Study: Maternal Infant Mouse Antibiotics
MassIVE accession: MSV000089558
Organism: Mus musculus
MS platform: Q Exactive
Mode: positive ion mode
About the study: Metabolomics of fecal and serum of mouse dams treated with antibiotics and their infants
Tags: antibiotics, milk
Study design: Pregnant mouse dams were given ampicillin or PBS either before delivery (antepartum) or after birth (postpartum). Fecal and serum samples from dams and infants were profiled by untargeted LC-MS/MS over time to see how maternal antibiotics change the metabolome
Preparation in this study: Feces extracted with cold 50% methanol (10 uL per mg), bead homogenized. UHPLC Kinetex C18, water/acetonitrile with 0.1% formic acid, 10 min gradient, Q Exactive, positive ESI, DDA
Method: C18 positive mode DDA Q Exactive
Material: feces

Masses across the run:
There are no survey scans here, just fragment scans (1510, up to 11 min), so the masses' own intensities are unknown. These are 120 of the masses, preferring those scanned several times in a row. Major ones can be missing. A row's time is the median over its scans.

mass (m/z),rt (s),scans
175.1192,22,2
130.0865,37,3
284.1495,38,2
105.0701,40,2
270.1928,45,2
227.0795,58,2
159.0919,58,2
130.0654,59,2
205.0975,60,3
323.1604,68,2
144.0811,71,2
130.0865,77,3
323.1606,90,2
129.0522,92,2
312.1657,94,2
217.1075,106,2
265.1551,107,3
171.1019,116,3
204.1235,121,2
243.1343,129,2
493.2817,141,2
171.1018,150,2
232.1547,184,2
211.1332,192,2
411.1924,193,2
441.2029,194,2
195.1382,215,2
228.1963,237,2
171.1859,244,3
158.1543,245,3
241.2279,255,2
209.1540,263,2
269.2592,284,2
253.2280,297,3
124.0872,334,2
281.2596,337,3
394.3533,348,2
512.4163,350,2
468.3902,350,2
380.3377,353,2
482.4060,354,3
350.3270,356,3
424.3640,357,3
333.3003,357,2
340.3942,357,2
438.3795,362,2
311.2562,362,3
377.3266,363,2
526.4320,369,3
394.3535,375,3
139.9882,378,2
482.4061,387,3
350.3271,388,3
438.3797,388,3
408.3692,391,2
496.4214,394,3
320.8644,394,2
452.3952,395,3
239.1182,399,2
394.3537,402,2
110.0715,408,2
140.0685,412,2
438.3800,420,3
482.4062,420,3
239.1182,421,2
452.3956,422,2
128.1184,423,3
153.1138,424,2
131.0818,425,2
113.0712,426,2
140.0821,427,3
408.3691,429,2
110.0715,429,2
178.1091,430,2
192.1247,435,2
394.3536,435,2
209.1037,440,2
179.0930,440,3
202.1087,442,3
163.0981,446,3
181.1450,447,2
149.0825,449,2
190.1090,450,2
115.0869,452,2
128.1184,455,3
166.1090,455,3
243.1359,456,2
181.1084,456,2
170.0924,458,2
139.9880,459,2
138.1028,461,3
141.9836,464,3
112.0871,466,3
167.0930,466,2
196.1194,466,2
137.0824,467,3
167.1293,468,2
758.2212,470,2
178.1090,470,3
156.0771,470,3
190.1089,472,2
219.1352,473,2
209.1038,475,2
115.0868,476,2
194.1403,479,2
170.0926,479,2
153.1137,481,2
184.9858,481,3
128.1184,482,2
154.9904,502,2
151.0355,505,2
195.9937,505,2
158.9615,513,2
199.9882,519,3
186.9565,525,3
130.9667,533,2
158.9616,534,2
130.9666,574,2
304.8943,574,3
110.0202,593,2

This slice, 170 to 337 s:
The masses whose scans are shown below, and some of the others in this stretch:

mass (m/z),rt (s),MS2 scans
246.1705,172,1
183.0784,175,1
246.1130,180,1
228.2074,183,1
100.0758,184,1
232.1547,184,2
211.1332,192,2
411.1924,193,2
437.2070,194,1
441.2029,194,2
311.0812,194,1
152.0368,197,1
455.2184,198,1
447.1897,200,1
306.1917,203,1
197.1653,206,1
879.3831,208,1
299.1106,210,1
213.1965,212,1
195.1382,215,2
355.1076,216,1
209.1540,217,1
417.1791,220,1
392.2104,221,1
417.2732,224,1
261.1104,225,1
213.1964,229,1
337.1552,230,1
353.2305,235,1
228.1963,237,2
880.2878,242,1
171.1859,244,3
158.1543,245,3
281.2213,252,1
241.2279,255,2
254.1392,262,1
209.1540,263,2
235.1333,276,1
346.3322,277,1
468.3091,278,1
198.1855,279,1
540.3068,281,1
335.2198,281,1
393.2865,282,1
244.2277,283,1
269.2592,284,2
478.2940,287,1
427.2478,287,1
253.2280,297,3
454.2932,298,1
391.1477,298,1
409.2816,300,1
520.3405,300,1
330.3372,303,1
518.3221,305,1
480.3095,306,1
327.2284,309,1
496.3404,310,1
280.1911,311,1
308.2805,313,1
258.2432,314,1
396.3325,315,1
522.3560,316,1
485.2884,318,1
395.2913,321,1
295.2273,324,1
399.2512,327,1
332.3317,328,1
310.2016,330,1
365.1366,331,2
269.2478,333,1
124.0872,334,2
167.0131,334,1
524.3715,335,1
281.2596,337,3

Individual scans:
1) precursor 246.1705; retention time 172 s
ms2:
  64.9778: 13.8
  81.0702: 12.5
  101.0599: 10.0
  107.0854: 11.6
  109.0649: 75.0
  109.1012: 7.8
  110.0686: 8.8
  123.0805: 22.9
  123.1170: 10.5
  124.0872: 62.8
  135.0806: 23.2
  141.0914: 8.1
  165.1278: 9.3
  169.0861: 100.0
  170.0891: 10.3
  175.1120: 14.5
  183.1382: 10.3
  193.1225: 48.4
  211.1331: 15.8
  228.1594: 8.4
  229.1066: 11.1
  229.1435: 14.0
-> C12H24NO4+; most likely C12H20O4 as [M+NH4]+. No structure assigned. Confidence 0.94.
Peak formulas, by exact mass: 229.1435 C12H21O4+ (NH3 lost); 228.1594 C12H22NO3+ (H2O lost); 211.1331 C12H19O3+ (H2O + NH3 lost); 193.1225 C12H17O2+ (2 H2O + NH3 lost); 183.1382 C11H19O2+ (CH5NO2 lost); 175.1120 C12H15O+; 169.0861 C9H13O3+; 165.1278 C11H17O+; 141.0914 C8H13O2+; 135.0806 C9H11O+; 123.1170 C9H15+; 123.0805 C8H11O+; 109.1012 C8H13+; 109.0649 C7H9O+; 107.0854 C8H11+; 101.0599 C5H9O2+; 81.0702 C6H9+

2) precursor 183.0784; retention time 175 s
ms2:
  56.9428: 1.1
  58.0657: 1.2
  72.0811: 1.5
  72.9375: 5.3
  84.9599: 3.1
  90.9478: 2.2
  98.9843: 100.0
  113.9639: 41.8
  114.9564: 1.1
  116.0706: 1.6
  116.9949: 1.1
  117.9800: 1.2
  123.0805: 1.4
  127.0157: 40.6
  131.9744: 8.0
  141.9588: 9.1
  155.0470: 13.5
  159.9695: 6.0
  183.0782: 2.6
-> Best structure, with high confidence: Triethyl phosphate, CCOP(=O)(OCC)OCC (C6H15O4P, [M+H]+). Confidence 0.97. Likely class: Organic phosphoric acids and derivatives.
Ranked candidates for C6H15O4P [M+H]+: 0.97 Triethyl phosphate, CCOP(=O)(OCC)OCC; 0.03 not listed
Peak formulas, by exact mass: 183.0782 precursor; 155.0470 C4H12O4P+ (C2H4 lost); 127.0157 C2H8O4P+ (C4H8 lost); 98.9843 H4O4P+ (C6H12 lost)

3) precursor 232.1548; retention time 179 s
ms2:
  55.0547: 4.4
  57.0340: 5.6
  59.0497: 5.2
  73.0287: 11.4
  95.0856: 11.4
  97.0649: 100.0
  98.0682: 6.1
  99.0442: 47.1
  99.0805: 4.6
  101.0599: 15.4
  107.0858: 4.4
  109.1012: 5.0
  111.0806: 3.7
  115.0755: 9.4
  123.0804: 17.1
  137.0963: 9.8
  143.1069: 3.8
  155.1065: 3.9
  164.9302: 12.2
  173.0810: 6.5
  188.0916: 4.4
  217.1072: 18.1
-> C11H22NO4+; most likely C11H18O4 as [M+NH4]+. No structure assigned. Confidence 0.95.
Peak formulas, by exact mass: 188.0916 C8H14NO4+ (C3H8 lost); 173.0810 C8H13O4+ (C3H9N lost); 137.0963 C9H13O+; 123.0804 C8H11O+; 115.0755 C6H11O2+; 109.1012 C8H13+; 107.0858 C8H11+; 101.0599 C5H9O2+; 99.0805 C6H11O+; 99.0442 C5H7O2+; 97.0649 C6H9O+; 95.0856 C7H11+; 73.0287 C3H5O2+; 59.0497 C3H7O+; 57.0340 C3H5O+; 55.0547 C4H7+

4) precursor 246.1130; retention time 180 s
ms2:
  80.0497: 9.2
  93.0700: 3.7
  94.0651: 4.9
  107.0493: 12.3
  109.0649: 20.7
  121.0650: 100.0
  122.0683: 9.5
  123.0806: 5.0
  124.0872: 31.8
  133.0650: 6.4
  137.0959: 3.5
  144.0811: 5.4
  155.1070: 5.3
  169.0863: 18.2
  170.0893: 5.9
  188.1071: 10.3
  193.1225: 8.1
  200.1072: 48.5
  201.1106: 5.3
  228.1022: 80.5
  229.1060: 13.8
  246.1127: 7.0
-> Composition C14H16NO3+; not identified further. Confidence 0.94.
Peak formulas, by exact mass: 246.1127 precursor; 228.1022 C14H14NO2+ (H2O lost); 200.1072 C13H14NO+ (CH2O2 lost); 188.1071 C12H14NO+ (C2H2O2 lost); 169.0863 C9H13O3+ (C5H3N lost); 144.0811 C10H10N+; 133.0650 C9H9O+; 123.0806 C8H11O+; 121.0650 C8H9O+; 109.0649 C7H9O+; 107.0493 C7H7O+; 94.0651 C6H8N+; 80.0497 C5H6N+

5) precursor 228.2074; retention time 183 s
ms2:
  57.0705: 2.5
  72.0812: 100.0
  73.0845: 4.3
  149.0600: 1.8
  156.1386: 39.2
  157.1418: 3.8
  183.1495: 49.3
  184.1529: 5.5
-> Composition C12H26N3O+; not identified further. Confidence 0.92.
Peak formulas, by exact mass: 183.1495 C10H19N2O+ (C2H7N lost); 156.1386 C9H18NO+ (C3H8N2 lost); 72.0812 C4H10N+

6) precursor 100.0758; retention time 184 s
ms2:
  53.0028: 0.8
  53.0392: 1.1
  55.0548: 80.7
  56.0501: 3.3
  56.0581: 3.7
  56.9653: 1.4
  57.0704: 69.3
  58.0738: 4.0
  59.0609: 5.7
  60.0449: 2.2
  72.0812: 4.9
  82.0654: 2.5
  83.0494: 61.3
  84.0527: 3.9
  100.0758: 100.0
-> Composition C5H10NO+; not identified further. Confidence 1.00.
Peak formulas, by exact mass: 100.0758 precursor; 83.0494 C5H7O+ (NH3 lost); 72.0812 C4H10N+ (CO lost); 57.0704 C4H9+ (HNCO lost); 56.0501 C3H6N+ (C2H4O lost); 55.0548 C4H7+ (CH3NO lost)

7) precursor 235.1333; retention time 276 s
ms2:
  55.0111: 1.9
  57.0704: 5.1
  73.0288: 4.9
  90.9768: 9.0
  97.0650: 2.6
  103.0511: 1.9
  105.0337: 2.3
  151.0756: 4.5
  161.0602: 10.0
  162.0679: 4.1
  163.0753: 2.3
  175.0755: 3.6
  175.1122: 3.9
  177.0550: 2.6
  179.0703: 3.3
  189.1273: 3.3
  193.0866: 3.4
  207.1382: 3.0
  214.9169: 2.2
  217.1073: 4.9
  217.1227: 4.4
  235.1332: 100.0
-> Composition C14H19O3+; not identified further. Confidence 0.99.
Ranked candidates for C14H18O3 [M+H]+: 0.13 1-(3,4-dimethoxyphenyl)-4-methylpent-1-en-3-one, COc1ccc(C=CC(=O)C(C)C)cc1OC; 0.05 1-(4-hydroxy-3-methoxyphenyl)-4,4-dimethylpent-1-en-3-one, COc1cc(C=CC(=O)C(C)(C)C)ccc1O; 0.04 1-(4-hydroxy-3-methoxyphenyl)-5-methylhex-1-en-3-one, COc1cc(C=CC(=O)CC(C)C)ccc1O; 0.03 1-(4-hydroxy-3-methoxyphenyl)hept-1-en-3-one, CCCCC(=O)C=Cc1ccc(O)c(OC)c1; 0.75 not listed
Peak formulas, by exact mass: 235.1332 precursor; 217.1227 C14H17O2+ (H2O lost); 207.1382 C13H19O2+ (CO lost); 193.0866 C11H13O3+ (C3H6 lost); 189.1273 C13H17O+ (CH2O2 lost); 179.0703 C10H11O3+ (C4H8 lost); 177.0550 C10H9O3+ (C4H10 lost); 175.1122 C12H15O+ (C2H4O2 lost); 175.0755 C11H11O2+ (C3H8O lost); 163.0753 C10H11O2+ (C4H8O lost); 162.0679 C10H10O2+•; 161.0602 C10H9O2+ (C4H10O lost); 151.0756 C9H11O2+ (C5H8O lost); 105.0337 C7H5O+; 97.0650 C6H9O+; 73.0288 C3H5O2+; 57.0704 C4H9+

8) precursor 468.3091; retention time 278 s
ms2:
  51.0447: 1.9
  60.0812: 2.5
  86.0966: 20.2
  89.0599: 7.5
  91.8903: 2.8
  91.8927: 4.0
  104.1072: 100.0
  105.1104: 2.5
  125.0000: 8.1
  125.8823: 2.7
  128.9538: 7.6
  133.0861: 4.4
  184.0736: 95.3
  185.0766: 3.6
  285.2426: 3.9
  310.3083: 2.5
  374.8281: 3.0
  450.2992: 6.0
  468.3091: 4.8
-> lysophosphatidylcholine; LPC 14:0; C22H46NO7P; [M+H]+. The spectrum gives chain length, not branching or attachment site.
Peak formulas, by exact mass: 468.3091 precursor; 450.2992 C22H45NO6P+ (H2O lost); 184.0736 C5H15NO4P+; 133.0861 C6H13O3+; 125.0000 C2H6O4P+; 104.1072 C5H14NO+; 89.0599 C4H9O2+; 86.0966 C5H12N+

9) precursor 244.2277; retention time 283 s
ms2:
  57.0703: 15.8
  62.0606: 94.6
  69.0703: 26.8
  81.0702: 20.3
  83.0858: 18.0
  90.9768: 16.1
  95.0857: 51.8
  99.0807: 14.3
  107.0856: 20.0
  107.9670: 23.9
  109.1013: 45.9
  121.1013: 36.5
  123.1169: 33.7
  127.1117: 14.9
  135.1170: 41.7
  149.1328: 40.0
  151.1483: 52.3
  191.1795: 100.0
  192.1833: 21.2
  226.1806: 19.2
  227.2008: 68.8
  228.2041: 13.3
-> Level 3: NAE 12:0 | C14H29NO2 | [M+H]+.
Peak formulas, by exact mass: 227.2008 C14H27O2+ (NH3 lost); 191.1795 C14H23+ (2 H2O + NH3 lost); 151.1483 C11H19+; 149.1328 C11H17+; 127.1117 C8H15O+; 123.1169 C9H15+; 121.1013 C9H13+; 109.1013 C8H13+; 107.0856 C8H11+; 99.0807 C6H11O+; 95.0857 C7H11+; 83.0858 C6H11+; 81.0702 C6H9+; 69.0703 C5H9+; 62.0606 C2H8NO+; 57.0703 C4H9+

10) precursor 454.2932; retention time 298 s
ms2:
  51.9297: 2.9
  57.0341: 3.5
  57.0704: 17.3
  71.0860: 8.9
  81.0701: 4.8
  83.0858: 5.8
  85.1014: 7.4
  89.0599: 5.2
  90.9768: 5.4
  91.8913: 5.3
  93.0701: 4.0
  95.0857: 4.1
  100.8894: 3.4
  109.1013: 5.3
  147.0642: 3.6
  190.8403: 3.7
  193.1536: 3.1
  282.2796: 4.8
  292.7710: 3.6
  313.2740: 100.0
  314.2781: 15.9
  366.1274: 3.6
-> Lipid: LPE 16:0 (C21H44NO7P, [M+H]+). The spectrum gives chain length, not branching or attachment site.
Peak formulas, by exact mass: 313.2740 C19H37O3+; 282.2796 C18H36NO+; 109.1013 C8H13+; 95.0857 C7H11+; 89.0599 C4H9O2+; 85.1014 C6H13+; 83.0858 C6H11+; 81.0701 C6H9+; 71.0860 C5H11+; 57.0704 C4H9+

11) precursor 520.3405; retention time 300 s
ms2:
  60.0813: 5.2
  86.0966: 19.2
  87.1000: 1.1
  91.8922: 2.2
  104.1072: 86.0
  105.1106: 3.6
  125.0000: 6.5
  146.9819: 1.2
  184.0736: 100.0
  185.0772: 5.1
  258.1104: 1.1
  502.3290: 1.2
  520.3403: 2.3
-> Fragments are those of a lysophosphatidylcholine. Mass fits LPC 18:2, C26H50NO7P, as [M+H]+.
Peak formulas, by exact mass: 520.3403 precursor; 184.0736 C5H15NO4P+; 125.0000 C2H6O4P+; 104.1072 C5H14NO+; 86.0966 C5H12N+; 60.0813 C3H10N+

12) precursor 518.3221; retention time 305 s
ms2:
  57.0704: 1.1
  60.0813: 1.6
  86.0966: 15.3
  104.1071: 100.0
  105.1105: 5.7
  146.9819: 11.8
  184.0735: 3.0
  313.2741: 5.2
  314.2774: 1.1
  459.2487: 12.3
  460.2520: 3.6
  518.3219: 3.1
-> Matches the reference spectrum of LPC 16:0: C24H50NO7P, ion [M+Na]+. The spectrum gives chain length, not branching or attachment site. Belongs to lysophosphatidylcholine.
Peak formulas, by exact mass: 518.3219 precursor; 459.2487 C21H41NaO7P+ (C3H9N lost); 313.2741 C19H37O3+; 146.9819 C2H5NaO4P+; 104.1071 C5H14NO+; 86.0966 C5H12N+; 60.0813 C3H10N+; 57.0704 C4H9+

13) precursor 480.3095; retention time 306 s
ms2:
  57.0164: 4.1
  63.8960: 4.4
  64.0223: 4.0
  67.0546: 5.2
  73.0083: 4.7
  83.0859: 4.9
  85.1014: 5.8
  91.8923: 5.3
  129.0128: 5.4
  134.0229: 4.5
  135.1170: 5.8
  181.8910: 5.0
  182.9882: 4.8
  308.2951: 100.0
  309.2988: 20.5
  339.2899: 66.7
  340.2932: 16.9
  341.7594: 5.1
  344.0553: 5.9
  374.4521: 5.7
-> [M+H]+ of LPE 18:1, C23H46NO7P (rule-based lipid annotation).
Peak formulas, by exact mass: 339.2899 C21H39O3+; 308.2951 C20H38NO+; 135.1170 C10H15+; 134.0229 C7H4NO2+; 85.1014 C6H13+; 83.0859 C6H11+; 67.0546 C5H7+

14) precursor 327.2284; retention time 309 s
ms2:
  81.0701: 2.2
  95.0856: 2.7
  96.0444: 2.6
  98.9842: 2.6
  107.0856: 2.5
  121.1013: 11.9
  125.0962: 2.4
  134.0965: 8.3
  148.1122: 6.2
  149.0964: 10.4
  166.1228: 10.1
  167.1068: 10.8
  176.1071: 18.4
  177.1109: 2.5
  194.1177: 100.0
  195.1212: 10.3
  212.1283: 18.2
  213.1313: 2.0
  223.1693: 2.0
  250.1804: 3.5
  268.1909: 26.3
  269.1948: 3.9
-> C17H31N2O4+; most likely C17H27NO4 as [M+NH4]+. No structure assigned. Confidence 0.98.
Peak formulas, by exact mass: 268.1909 C15H26NO3+ (C2H5NO lost); 212.1283 C11H18NO3+; 194.1177 C11H16NO2+; 176.1071 C11H14NO+; 167.1068 C10H15O2+; 166.1228 C10H16NO+; 149.0964 C10H13O+; 148.1122 C10H14N+; 134.0965 C9H12N+; 121.1013 C9H13+

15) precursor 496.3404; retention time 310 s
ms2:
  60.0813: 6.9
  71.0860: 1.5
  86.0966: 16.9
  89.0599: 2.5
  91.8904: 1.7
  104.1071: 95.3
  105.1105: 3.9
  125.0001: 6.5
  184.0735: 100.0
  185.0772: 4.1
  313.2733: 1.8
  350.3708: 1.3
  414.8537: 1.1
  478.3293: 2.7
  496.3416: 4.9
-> lysophosphatidylcholine; LPC 16:0; C24H50NO7P; [M+H]+.
Peak formulas, by exact mass: 496.3416 precursor; 184.0735 C5H15NO4P+; 125.0001 C2H6O4P+; 104.1071 C5H14NO+; 86.0966 C5H12N+; 60.0813 C3H10N+

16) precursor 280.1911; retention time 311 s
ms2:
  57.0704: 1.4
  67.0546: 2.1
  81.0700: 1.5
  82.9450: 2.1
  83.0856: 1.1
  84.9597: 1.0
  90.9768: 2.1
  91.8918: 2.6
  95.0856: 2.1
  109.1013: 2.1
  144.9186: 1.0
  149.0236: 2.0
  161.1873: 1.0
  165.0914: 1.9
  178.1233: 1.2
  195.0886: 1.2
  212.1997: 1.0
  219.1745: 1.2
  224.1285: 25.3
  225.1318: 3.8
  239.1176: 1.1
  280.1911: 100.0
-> Composition C16H26NO3+; not identified further. Confidence 0.99.
Peak formulas, by exact mass: 280.1911 precursor; 224.1285 C12H18NO3+ (C4H8 lost); 219.1745 C15H23O+ (CH3NO2 lost); 178.1233 C11H16NO+; 165.0914 C10H13O2+; 149.0236 C8H5O3+; 109.1013 C8H13+; 95.0856 C7H11+; 83.0856 C6H11+; 81.0700 C6H9+; 67.0546 C5H7+; 57.0704 C4H9+

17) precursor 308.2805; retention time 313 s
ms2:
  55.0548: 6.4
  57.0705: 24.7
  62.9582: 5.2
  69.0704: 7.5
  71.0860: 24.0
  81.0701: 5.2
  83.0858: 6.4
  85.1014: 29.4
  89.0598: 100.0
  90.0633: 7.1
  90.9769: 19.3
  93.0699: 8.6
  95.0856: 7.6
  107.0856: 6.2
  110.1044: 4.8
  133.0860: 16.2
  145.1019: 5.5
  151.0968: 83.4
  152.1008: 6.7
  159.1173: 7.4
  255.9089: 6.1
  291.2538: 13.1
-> C16H38NO4+; most likely C16H34O4 as [M+NH4]+. No structure assigned. Confidence 0.96. Likely class: Organooxygen compounds.
Ranked candidates for C16H34O4 [M+NH4]+: 0.49 2-[2-(2-decoxyethoxy)ethoxy]ethanol, CCCCCCCCCCOCCOCCOCCO; 0.14 2-[2-[2-(8-methylnonoxy)ethoxy]ethoxy]ethanol, CC(C)CCCCCCCOCCOCCOCCO; 0.06 2-[2-[2-(3-methylnonoxy)ethoxy]ethoxy]ethanol, CCCCCCC(C)CCOCCOCCOCCO; 0.04 2-[2-[2-(7-methylnonoxy)ethoxy]ethoxy]ethanol, CCC(C)CCCCCCOCCOCCOCCO; 0.27 not listed
Peak formulas, by exact mass: 291.2538 C16H35O4+ (NH3 lost); 151.0968 C6H15O4+; 107.0856 C8H11+; 95.0856 C7H11+; 93.0699 C7H9+; 85.1014 C6H13+; 83.0858 C6H11+; 81.0701 C6H9+; 71.0860 C5H11+; 69.0704 C5H9+; 57.0705 C4H9+; 55.0548 C4H7+

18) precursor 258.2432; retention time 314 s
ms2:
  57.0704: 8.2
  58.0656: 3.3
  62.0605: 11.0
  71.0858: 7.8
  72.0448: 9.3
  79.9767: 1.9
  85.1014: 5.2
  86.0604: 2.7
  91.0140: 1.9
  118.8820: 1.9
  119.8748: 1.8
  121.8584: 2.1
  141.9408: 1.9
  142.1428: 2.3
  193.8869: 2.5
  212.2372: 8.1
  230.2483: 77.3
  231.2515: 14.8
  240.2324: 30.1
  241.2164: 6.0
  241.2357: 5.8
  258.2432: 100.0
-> C15H32NO2+; most likely C15H31NO2 as [M+H]+. No structure assigned. Confidence 0.92. Likely class: Carboxylic acids and derivatives.
Ranked candidates for C15H31NO2 [M+H]+: 0.20 CCCCCCCCCCCCN(C=O)CCO (in silico); 0.80 not listed
Peak formulas, by exact mass: 258.2432 precursor; 241.2164 C15H29O2+ (NH3 lost); 240.2324 C15H30NO+ (H2O lost); 230.2483 C14H32NO+ (CO lost); 212.2372 C14H30N+ (CH2O2 lost); 85.1014 C6H13+; 72.0448 C3H6NO+; 71.0858 C5H11+; 62.0605 C2H8NO+; 58.0656 C3H8N+; 57.0704 C4H9+

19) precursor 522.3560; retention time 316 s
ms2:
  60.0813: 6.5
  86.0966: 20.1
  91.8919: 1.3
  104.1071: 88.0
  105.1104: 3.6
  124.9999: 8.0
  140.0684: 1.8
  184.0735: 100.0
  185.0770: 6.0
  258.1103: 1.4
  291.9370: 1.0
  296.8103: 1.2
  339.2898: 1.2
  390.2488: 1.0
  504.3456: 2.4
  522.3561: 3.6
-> Level 3: LPC 18:1 | C26H52NO7P | [M+H]+. The chain is known only by its carbons and double bonds.
Peak formulas, by exact mass: 522.3561 precursor; 184.0735 C5H15NO4P+; 124.9999 C2H6O4P+; 104.1071 C5H14NO+; 86.0966 C5H12N+; 60.0813 C3H10N+

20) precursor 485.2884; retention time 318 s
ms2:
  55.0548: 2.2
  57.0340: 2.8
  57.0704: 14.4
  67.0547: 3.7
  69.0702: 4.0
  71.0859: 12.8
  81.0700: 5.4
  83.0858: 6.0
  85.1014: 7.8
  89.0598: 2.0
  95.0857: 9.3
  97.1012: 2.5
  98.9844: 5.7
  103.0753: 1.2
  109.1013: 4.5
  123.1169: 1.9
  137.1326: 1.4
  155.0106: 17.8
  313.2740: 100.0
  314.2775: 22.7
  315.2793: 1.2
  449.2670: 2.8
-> Level 3: C22H45O9P | [M+H]+ | LPG 16:0 or isomer. The spectrum gives chain length, not branching or attachment site. Compound class: lysophosphatidylglycerol.
Peak formulas, by exact mass: 449.2670 C22H42O7P+ (2 H2O lost); 313.2740 C19H37O3+; 155.0106 C3H8O5P+; 109.1013 C8H13+

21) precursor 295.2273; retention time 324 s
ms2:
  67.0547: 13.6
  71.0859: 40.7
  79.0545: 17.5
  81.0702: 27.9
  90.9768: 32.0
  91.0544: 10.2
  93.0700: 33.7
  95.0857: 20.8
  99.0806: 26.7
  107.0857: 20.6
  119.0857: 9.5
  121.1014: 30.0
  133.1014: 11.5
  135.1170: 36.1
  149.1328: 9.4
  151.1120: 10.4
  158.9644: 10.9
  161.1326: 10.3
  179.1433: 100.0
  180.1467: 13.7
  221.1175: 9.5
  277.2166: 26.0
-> C18H30O3, seen as [M+H]+: FA 18:3;O. Belongs to fatty acid.
Peak formulas, by exact mass: 277.2166 C18H29O2+ (H2O lost); 179.1433 C12H19O+; 161.1326 C12H17+; 151.1120 C10H15O+; 149.1328 C11H17+; 135.1170 C10H15+; 133.1014 C10H13+; 121.1014 C9H13+; 119.0857 C9H11+; 107.0857 C8H11+; 99.0806 C6H11O+; 95.0857 C7H11+; 93.0700 C7H9+; 91.0544 C7H7+; 81.0702 C6H9+; 79.0545 C6H7+; 71.0859 C5H11+; 67.0547 C5H7+

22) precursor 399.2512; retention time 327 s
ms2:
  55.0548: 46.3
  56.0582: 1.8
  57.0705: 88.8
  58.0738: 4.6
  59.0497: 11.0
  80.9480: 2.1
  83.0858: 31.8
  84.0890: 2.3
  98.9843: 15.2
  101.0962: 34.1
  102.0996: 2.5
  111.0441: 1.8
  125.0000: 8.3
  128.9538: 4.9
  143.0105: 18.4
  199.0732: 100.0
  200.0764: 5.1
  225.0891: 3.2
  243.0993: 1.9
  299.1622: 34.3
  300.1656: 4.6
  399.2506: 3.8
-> Best structure, with high confidence: Tri(butoxyethyl)phosphate, CCCCOCCOP(=O)(OCCOCCCC)OCCOCCCC (C18H39O7P, [M+H]+). Confidence 0.97. Likely class: Organic phosphoric acids and derivatives.
Ranked candidates for C18H39O7P [M+H]+: 0.97 Tri(butoxyethyl)phosphate, CCCCOCCOP(=O)(OCCOCCCC)OCCOCCCC; 0.03 not listed
Peak formulas, by exact mass: 399.2506 precursor; 299.1622 C12H28O6P+ (*OP(=O)(OCCOCCCC)OCCOCCCC); 199.0732 C6H16O5P+; 143.0105 C2H8O5P+; 125.0000 C2H6O4P+; 101.0962 C6H13O+ (*CCOCCCC); 98.9843 H4O4P+; 83.0858 C6H11+; 59.0497 C3H7O+; 57.0705 C4H9+ (*CCCC); 55.0548 C4H7+

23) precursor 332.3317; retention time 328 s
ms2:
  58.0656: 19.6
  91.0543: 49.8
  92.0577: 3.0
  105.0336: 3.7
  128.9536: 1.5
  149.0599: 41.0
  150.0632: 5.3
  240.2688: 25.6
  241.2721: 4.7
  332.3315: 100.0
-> Composition C23H42N+; not identified further. Confidence 1.00.
Peak formulas, by exact mass: 332.3315 precursor; 240.2688 C16H34N+ (C7H8 lost); 91.0543 C7H7+; 58.0656 C3H8N+

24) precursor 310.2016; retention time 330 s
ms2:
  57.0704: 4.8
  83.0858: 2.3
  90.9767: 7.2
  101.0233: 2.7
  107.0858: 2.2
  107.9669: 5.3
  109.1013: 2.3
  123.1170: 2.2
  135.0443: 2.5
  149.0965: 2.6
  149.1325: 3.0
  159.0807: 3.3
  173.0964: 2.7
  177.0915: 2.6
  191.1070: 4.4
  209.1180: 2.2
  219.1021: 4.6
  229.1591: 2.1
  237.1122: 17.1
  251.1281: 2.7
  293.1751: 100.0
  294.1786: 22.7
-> C17H28NO4+; most likely C17H24O4 as [M+NH4]+. No structure assigned. Confidence 0.97.
Peak formulas, by exact mass: 293.1751 C17H25O4+ (NH3 lost); 237.1122 C13H17O4+ (C4H11N lost); 191.1070 C12H15O2+; 57.0704 C4H9+

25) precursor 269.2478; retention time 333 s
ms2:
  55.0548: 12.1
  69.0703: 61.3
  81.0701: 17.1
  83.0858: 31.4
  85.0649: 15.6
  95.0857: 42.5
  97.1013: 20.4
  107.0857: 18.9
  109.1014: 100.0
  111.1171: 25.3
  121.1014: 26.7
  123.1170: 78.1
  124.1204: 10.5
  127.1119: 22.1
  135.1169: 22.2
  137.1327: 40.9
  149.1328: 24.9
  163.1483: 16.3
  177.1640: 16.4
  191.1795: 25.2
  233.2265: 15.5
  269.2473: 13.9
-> C17H33O2+; most likely C17H32O2 as [M+H]+. No structure assigned. Confidence 0.86.
Ranked candidates for C17H32O2 [M+H]+: 0.16 CC(O)CC1C(C)(O)CCC2C(C)(C)CCCC21C; 0.84 not listed
Peak formulas, by exact mass: 269.2473 precursor; 233.2265 C17H29+ (2 H2O lost); 191.1795 C14H23+; 137.1327 C10H17+; 135.1169 C10H15+; 127.1119 C8H15O+; 123.1170 C9H15+; 121.1014 C9H13+; 111.1171 C8H15+; 109.1014 C8H13+; 107.0857 C8H11+; 97.1013 C7H13+; 95.0857 C7H11+; 85.0649 C5H9O+; 83.0858 C6H11+; 81.0701 C6H9+; 69.0703 C5H9+; 55.0548 C4H7+

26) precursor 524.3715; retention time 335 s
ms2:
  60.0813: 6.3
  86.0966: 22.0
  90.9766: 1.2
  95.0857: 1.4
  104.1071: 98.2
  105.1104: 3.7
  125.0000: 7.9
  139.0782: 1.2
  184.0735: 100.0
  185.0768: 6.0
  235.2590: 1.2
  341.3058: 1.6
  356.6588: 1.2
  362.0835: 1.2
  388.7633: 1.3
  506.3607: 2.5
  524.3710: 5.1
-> [M+H]+ of LPC 18:0, C26H54NO7P (rule-based lipid annotation). Branching and the place of the chain on the backbone are not determined.
Peak formulas, by exact mass: 524.3710 precursor; 184.0735 C5H15NO4P+; 125.0000 C2H6O4P+; 104.1071 C5H14NO+; 86.0966 C5H12N+; 60.0813 C3H10N+

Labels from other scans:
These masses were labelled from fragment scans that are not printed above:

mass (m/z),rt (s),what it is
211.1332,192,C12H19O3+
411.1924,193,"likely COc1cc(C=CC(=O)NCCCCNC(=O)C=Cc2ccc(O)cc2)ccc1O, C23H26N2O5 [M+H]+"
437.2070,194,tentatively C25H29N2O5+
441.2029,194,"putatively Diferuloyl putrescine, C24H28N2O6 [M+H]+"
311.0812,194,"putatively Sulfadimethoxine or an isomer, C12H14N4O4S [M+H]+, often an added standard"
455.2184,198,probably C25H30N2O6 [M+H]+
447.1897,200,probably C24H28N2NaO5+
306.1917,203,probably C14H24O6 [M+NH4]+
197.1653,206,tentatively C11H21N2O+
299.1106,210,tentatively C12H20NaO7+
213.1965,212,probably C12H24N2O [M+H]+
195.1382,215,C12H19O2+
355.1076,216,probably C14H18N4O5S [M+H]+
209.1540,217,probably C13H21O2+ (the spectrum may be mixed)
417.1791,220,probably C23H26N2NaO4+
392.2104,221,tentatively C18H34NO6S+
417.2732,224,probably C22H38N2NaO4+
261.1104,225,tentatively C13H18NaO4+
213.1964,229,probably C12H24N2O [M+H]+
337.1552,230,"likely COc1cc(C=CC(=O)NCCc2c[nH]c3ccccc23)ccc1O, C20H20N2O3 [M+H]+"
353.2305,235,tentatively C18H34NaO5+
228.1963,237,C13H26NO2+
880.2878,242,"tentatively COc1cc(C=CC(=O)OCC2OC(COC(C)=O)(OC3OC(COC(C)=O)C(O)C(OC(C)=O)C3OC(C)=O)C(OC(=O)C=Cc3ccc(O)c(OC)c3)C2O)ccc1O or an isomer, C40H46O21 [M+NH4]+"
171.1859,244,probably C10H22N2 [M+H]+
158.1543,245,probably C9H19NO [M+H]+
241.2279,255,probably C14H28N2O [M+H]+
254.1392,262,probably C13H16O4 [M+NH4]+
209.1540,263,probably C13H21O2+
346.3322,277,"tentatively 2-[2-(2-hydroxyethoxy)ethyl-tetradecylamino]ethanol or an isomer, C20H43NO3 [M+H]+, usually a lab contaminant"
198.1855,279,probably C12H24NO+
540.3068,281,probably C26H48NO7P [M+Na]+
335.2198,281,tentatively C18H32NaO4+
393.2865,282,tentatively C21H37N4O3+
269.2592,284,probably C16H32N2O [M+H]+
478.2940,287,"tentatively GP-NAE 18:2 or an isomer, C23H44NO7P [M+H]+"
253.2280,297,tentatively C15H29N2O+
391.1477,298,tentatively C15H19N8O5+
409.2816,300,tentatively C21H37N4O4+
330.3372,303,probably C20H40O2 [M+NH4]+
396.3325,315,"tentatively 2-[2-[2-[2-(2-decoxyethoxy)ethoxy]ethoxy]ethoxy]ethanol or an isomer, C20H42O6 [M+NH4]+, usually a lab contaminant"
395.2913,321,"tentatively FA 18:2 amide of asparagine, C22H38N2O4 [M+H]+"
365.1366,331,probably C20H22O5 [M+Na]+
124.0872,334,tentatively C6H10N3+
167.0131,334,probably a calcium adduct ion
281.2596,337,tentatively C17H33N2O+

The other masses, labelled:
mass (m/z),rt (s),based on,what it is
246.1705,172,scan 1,probably C12H20O4 [M+NH4]+
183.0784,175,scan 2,"Triethyl phosphate, C6H15O4P [M+H]+, usually a lab contaminant"
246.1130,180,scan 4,C14H16NO3+
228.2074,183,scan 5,C12H26N3O+
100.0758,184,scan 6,C5H10NO+
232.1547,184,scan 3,probably C11H18O4 [M+NH4]+
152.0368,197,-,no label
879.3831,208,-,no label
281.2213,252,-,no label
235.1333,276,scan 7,C14H19O3+
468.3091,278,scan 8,"LPC 14:0, C22H46NO7P [M+H]+"
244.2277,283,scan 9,"NAE 12:0, C14H29NO2 [M+H]+"
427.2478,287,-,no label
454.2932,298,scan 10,"LPE 16:0, C21H44NO7P [M+H]+"
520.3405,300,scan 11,"LPC 18:2, C26H50NO7P [M+H]+"
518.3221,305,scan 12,"putatively LPC 16:0, C24H50NO7P [M+Na]+"
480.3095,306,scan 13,"LPE 18:1, C23H46NO7P [M+H]+"
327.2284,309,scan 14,probably C17H27NO4 [M+NH4]+
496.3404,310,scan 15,"LPC 16:0, C24H50NO7P [M+H]+"
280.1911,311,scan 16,C16H26NO3+
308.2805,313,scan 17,probably C16H34O4 [M+NH4]+
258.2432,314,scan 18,probably C15H31NO2 [M+H]+
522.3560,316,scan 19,"LPC 18:1, C26H52NO7P [M+H]+"
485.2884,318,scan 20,"tentatively LPG 16:0 or an isomer, C22H45O9P [M+H]+"
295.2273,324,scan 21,"putatively FA 18:3;O, C18H30O3 [M+H]+"
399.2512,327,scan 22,"Tri(butoxyethyl)phosphate, C18H39O7P [M+H]+, usually a lab contaminant"
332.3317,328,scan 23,C23H42N+
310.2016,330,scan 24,probably C17H24O4 [M+NH4]+
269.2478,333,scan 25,probably C17H32O2 [M+H]+
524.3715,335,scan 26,"LPC 18:0, C26H54NO7P [M+H]+"